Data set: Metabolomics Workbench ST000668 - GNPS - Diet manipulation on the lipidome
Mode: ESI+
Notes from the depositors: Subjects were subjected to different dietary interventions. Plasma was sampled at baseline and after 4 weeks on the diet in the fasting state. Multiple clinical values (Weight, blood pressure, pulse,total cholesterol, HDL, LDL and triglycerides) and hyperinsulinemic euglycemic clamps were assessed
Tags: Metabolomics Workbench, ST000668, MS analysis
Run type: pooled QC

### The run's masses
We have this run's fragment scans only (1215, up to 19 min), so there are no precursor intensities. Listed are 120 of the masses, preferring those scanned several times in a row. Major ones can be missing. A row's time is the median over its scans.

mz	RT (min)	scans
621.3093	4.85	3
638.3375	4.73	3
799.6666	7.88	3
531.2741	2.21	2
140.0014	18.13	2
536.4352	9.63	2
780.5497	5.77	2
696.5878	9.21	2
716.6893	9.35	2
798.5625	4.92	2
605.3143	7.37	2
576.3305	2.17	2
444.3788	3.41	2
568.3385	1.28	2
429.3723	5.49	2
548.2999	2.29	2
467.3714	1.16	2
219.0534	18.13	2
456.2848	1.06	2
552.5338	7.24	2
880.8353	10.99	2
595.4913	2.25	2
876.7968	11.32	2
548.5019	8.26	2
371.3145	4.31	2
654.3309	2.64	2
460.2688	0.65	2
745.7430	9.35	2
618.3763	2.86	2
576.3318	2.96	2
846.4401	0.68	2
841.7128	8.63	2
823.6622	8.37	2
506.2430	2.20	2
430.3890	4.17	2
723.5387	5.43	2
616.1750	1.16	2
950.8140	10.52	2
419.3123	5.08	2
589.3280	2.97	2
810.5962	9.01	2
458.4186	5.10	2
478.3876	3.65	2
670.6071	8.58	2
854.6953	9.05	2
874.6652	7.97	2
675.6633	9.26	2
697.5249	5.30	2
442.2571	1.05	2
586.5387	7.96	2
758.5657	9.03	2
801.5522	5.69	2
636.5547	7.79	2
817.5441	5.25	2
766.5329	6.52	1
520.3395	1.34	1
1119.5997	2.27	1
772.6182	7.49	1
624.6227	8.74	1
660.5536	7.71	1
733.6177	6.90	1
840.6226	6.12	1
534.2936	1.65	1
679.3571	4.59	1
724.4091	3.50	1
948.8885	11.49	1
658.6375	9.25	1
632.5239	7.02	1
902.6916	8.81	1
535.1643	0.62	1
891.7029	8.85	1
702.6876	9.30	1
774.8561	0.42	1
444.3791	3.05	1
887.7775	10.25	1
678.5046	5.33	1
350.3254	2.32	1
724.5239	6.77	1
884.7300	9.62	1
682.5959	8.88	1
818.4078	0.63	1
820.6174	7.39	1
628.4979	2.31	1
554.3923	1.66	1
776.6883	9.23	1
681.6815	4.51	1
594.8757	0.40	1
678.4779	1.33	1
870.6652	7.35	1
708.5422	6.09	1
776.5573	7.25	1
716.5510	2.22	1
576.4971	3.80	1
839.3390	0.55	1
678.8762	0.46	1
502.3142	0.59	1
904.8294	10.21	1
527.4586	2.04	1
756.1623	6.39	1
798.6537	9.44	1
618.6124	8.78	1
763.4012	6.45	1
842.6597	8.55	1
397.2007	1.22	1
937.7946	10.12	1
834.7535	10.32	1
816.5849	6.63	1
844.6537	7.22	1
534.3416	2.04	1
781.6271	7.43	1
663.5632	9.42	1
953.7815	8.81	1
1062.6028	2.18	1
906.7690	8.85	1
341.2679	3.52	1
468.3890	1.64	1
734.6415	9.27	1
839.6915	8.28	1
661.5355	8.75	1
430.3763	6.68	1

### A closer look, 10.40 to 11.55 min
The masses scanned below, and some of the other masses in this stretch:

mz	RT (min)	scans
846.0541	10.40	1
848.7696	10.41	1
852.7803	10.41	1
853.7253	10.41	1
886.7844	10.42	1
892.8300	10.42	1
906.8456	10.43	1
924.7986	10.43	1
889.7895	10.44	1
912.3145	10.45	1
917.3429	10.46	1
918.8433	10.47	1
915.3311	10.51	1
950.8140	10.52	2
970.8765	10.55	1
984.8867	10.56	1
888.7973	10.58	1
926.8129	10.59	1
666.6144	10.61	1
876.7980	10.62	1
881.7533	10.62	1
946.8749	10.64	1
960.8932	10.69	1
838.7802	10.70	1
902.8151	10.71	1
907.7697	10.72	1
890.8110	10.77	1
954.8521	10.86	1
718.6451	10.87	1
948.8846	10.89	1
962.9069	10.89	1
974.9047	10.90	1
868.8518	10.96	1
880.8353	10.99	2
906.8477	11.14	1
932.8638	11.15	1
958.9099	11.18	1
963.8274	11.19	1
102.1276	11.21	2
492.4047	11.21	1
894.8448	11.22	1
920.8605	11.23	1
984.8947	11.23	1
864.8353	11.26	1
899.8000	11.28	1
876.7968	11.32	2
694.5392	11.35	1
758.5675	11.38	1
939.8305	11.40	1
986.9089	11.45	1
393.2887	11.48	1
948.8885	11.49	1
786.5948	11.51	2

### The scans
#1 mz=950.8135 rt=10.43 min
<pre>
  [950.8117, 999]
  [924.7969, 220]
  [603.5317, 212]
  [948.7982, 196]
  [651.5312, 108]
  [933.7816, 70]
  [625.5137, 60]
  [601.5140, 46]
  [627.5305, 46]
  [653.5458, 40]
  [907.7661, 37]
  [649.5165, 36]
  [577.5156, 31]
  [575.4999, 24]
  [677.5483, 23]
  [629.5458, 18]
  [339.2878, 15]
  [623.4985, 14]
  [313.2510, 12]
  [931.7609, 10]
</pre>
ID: The ion is C61H108NO6+. (p = 0.99). Likely class: Glycerolipids.
Assigned peaks:
313.2510 C22H33O+
339.2878 C21H39O3+
575.4999 C37H67O4+
577.5156 C37H69O4+
601.5140 C39H69O4+
603.5317 C39H71O4+
623.4985 C41H67O4+
625.5137 C41H69O4+
627.5305 C41H71O4+
629.5458 C41H73O4+
649.5165 C43H69O4+
651.5312 C43H71O4+
653.5458 C43H73O4+
677.5483 C45H73O4+
924.7969 C59H106NO6+ (C2H2 lost)
950.8117 C61H108NO6+ (precursor)

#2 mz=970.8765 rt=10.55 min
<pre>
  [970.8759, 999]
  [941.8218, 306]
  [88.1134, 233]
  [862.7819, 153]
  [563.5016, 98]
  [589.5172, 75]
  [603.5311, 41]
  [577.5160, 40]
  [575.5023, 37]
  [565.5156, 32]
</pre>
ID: Tentative composition C62H116NO6+. (p = 0.70).
Assigned peaks:
563.5016 C36H67O4+
565.5156 C36H69O4+
575.5023 C37H67O4+
577.5160 C37H69O4+
589.5172 C38H69O4+
603.5311 C39H71O4+
862.7819 C54H104NO6+
970.8759 C62H116NO6+ (precursor)

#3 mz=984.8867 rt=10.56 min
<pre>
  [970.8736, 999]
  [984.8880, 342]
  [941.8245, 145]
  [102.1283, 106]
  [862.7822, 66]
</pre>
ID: Tentative composition C63H118NO6+. (p = 0.81).
Assigned peaks:
862.7822 C54H104NO6+
970.8736 C62H116NO6+ (CH2 lost)
984.8880 C63H118NO6+ (precursor)

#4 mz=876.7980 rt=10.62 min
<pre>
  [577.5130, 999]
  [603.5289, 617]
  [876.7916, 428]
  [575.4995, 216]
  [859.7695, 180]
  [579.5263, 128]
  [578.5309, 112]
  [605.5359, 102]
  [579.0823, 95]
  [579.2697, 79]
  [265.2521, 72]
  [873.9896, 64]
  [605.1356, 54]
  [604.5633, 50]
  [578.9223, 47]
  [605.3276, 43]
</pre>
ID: [M+NH4]+ of TG 52:2, C55H102O6 (rule-based lipid annotation).
Assigned peaks:
265.2521 C18H33O+
575.4995 C37H67O4+
603.5289 C39H71O4+
604.5633 C39H74NO3+
859.7695 C55H103O6+ (NH3 lost)
876.7916 C55H106NO6+ (precursor)

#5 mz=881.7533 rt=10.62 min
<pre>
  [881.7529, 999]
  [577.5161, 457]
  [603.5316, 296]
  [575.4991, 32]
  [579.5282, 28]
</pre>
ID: Elutes with scan 4, and the two masses fit one molecule, C55H102O6, as [M+NH4]+ there and [M+Na]+ here. So this ion is probably C55H102NaO6+.
Assigned peaks:
579.5282 C35H72NaO4+
881.7529 C55H102NaO6+ (precursor)

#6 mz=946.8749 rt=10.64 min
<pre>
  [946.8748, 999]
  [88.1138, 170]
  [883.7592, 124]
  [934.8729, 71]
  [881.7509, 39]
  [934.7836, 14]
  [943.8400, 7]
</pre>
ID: Tentative composition C60H116NO6+. A better scan would help confirm this.

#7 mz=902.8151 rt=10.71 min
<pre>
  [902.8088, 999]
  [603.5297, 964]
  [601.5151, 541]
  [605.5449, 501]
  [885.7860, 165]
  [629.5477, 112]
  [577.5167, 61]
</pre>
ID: Lipid: TG 54:3 (C57H104O6, [M+NH4]+).
Assigned peaks:
577.5167 C37H69O4+
601.5151 C39H69O4+
603.5297 C39H71O4+
605.5449 C39H73O4+
629.5477 C41H73O4+
885.7860 C57H105O6+ (NH3 lost)
902.8088 C57H108NO6+ (precursor)

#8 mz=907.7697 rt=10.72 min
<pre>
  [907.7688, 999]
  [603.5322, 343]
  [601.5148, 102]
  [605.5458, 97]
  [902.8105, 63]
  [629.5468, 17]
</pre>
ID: Elutes with scan 7, and the two masses fit one molecule, C57H104O6, as [M+NH4]+ there and [M+Na]+ here. That would make the ion C57H104NaO6+.

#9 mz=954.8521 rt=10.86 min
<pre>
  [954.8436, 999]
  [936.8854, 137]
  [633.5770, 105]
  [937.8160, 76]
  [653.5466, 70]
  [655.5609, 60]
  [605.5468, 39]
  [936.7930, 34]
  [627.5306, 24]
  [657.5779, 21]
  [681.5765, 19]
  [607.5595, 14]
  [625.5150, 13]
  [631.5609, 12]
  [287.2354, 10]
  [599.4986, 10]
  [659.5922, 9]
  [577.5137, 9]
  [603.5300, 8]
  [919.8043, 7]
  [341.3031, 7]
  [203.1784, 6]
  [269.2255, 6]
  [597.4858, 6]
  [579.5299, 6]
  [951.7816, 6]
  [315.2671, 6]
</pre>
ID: The ion is C61H112NO6+. (p = 1.00).
Assigned peaks:
203.1784 C15H23+
269.2255 C20H29+
287.2354 C20H31O+
315.2671 C22H35O+
341.3031 C21H41O3+
577.5137 C37H69O4+
579.5299 C37H71O4+
597.4858 C39H65O4+
599.4986 C39H67O4+
603.5300 C39H71O4+
605.5468 C39H73O4+
625.5150 C41H69O4+
627.5306 C41H71O4+
631.5609 C41H75O4+
633.5770 C41H77O4+
653.5466 C43H73O4+
655.5609 C43H75O4+
657.5779 C43H77O4+
659.5922 C43H79O4+
681.5765 C45H77O4+
919.8043 C61H107O5+ (H2O + NH3 lost)
937.8160 C61H109O6+ (NH3 lost)
954.8436 C61H112NO6+ (precursor)

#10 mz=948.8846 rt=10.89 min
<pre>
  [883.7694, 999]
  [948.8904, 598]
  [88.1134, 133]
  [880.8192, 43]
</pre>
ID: Tentative composition C60H118NO6+. A better scan would help confirm this. Much of the strong signal is not assigned to this ion.

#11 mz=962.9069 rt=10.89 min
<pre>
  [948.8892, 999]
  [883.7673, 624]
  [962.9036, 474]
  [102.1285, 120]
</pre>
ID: Tentative composition C61H120NO6+. (p = 0.79).
Assigned peaks:
948.8892 C60H118NO6+ (CH2 lost)
962.9036 C61H120NO6+ (precursor)

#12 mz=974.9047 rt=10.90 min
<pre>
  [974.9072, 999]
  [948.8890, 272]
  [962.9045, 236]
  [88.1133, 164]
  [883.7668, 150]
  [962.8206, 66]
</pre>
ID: Tentative composition C62H120NO6+. (p = 0.79).
Assigned peaks:
948.8890 C60H118NO6+ (C2H2 lost)
974.9072 C62H120NO6+ (precursor)

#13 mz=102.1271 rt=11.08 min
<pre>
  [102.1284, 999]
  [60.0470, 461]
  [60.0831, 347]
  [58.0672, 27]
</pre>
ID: Tentative composition C6H16N+. May be an in-source fragment.

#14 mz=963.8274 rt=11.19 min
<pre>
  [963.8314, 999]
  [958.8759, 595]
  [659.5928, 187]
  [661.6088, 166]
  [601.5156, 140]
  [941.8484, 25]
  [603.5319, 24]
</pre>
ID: Tentative composition C61H112NaO6+.

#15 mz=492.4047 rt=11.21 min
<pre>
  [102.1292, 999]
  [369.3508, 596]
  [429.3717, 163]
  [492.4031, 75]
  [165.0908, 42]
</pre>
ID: Candidate ion formulas, none certain: C30H54NO4+ 0.73. The first would be C30H53NO4 as [M+H]+. If C30H54NO4+: fragments: 429.3717 C29H49O2+, 369.3508 C27H45+, 165.0908 C10H13O2+, 102.1292 C6H16N+.

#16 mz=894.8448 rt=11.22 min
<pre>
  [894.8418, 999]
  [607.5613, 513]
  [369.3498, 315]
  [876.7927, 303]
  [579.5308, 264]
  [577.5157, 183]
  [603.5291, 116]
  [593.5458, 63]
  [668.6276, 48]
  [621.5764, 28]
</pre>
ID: [M+NH4]+ of TG 53:0, C56H108O6 (rule-based lipid annotation).
Assigned peaks:
369.3498 C27H45+
579.5308 C37H71O4+
593.5458 C38H73O4+
607.5613 C39H75O4+
621.5764 C40H77O4+
894.8418 C56H112NO6+ (precursor)

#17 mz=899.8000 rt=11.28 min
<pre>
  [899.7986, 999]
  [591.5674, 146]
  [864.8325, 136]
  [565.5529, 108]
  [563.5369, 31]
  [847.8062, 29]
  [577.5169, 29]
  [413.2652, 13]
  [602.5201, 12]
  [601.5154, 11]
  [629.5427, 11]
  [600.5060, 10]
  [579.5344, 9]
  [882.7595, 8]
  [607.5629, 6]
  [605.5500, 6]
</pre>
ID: Elutes with scan 16, and together they fit one molecule, C56H108O6, as [M+NH4]+ there and [M+Na]+ here. From this scan alone: A weak lead: HexCer 47:1;O2, C53H103NO8, [M+NH4]+. A better scan would help confirm this. (p = 0.69).
Assigned peaks:
563.5369 C37H71O3+
565.5529 C37H73O3+
577.5169 C32H69N2O6+
579.5344 C37H71O4+
591.5674 C39H75O3+
601.5154 C34H69N2O6+
605.5500 C34H73N2O6+
607.5629 C39H75O4+
629.5427 C36H73N2O6+
899.7986 C53H107N2O8+ (precursor)

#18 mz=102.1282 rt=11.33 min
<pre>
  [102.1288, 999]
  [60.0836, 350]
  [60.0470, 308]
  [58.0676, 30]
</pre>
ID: Tentative composition C6H16N+.

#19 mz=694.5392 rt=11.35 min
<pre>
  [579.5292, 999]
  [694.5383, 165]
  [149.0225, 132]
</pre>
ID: The ion is C37H77NO8P+.

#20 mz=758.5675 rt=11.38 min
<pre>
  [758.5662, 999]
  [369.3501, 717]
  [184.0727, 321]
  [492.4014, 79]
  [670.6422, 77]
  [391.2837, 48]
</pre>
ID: Tentative composition C42H81NO8P+. (p = 0.69).
Assigned peaks:
184.0727 C5H15NO4P+
369.3501 C27H45+
391.2837 C24H39O4+
758.5662 C42H81NO8P+ (precursor)

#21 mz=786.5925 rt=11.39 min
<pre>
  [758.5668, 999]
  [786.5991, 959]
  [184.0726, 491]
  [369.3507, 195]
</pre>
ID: Tentative composition C44H85NO8P+. (p = 0.88). Likely class: Glycerophospholipids.
Assigned peaks:
184.0726 C5H15NO4P+
369.3507 C27H45+
758.5668 C42H81NO8P+ (C2H4 lost)
786.5991 C44H85NO8P+ (precursor)

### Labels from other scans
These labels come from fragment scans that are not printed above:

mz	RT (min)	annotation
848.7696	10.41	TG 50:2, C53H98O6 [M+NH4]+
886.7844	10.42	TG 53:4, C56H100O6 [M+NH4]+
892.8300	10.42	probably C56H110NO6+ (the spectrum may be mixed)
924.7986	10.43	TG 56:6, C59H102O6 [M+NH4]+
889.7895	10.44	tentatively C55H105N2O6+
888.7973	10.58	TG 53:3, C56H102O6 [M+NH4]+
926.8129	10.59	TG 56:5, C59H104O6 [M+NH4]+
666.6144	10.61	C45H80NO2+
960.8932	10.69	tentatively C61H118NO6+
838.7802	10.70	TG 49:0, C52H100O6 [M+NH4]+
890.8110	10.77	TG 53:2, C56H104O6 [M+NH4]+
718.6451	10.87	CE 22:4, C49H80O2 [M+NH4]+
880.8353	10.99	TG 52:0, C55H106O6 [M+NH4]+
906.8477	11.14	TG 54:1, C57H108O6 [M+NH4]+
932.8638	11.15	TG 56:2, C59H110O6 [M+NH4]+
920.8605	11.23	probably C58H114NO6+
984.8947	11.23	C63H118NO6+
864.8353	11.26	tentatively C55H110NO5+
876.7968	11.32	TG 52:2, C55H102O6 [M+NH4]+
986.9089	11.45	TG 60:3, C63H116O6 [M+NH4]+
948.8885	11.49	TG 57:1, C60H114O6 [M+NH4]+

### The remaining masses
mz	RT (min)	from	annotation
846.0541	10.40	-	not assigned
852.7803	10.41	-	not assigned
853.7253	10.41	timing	probably [M+Na]+ of the molecule that gives 848.7696 (TG 50:2)
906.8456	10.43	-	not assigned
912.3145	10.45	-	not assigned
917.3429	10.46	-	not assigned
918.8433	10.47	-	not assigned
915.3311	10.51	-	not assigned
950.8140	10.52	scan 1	C61H108NO6+
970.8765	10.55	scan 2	tentatively C62H116NO6+
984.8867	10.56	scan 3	tentatively C63H118NO6+
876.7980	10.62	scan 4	TG 52:2, C55H102O6 [M+NH4]+
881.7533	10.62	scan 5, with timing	probably [M+Na]+ of the molecule that gives 876.7980 (TG 52:2)
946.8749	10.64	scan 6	tentatively C60H116NO6+
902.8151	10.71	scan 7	TG 54:3, C57H104O6 [M+NH4]+
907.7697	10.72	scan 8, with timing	probably [M+Na]+ of the molecule that gives 902.8151 (TG 54:3)
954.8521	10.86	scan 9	C61H112NO6+
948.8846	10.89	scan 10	tentatively C60H118NO6+ (the spectrum may be mixed)
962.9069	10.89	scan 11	tentatively C61H120NO6+
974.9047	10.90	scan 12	tentatively C62H120NO6+
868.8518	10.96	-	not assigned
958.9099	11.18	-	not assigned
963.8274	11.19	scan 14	tentatively C61H112NaO6+
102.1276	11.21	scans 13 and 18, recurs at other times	tentatively C6H16N+ (perhaps background, or a peak's tail)
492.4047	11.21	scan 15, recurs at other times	not assigned (perhaps background, or a peak's tail)
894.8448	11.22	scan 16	TG 53:0, C56H108O6 [M+NH4]+
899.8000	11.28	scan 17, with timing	tentatively HexCer 47:1;O2, C53H103NO8 [M+NH4]+, though it may just be [M+Na]+ of the molecule that gives 894.8448 (TG 53:0)
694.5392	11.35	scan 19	probably C37H77NO8P+
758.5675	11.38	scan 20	tentatively C42H81NO8P+
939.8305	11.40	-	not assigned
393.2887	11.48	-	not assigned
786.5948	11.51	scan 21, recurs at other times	tentatively C44H85NO8P+ (perhaps background, or a peak's tail)

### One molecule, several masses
- At 10.41 min, 2 masses probably come from one molecule, TG 50:2 (C53H98O6): 848.7696 [M+NH4]+ and 853.7253 [M+Na]+.
- At 10.62 min, 2 masses probably come from one molecule, TG 52:2 (C55H102O6): 876.7980 [M+NH4]+ and 881.7533 [M+Na]+.
- At 10.71 min, 2 masses probably come from one molecule, TG 54:3 (C57H104O6): 902.8151 [M+NH4]+ and 907.7697 [M+Na]+.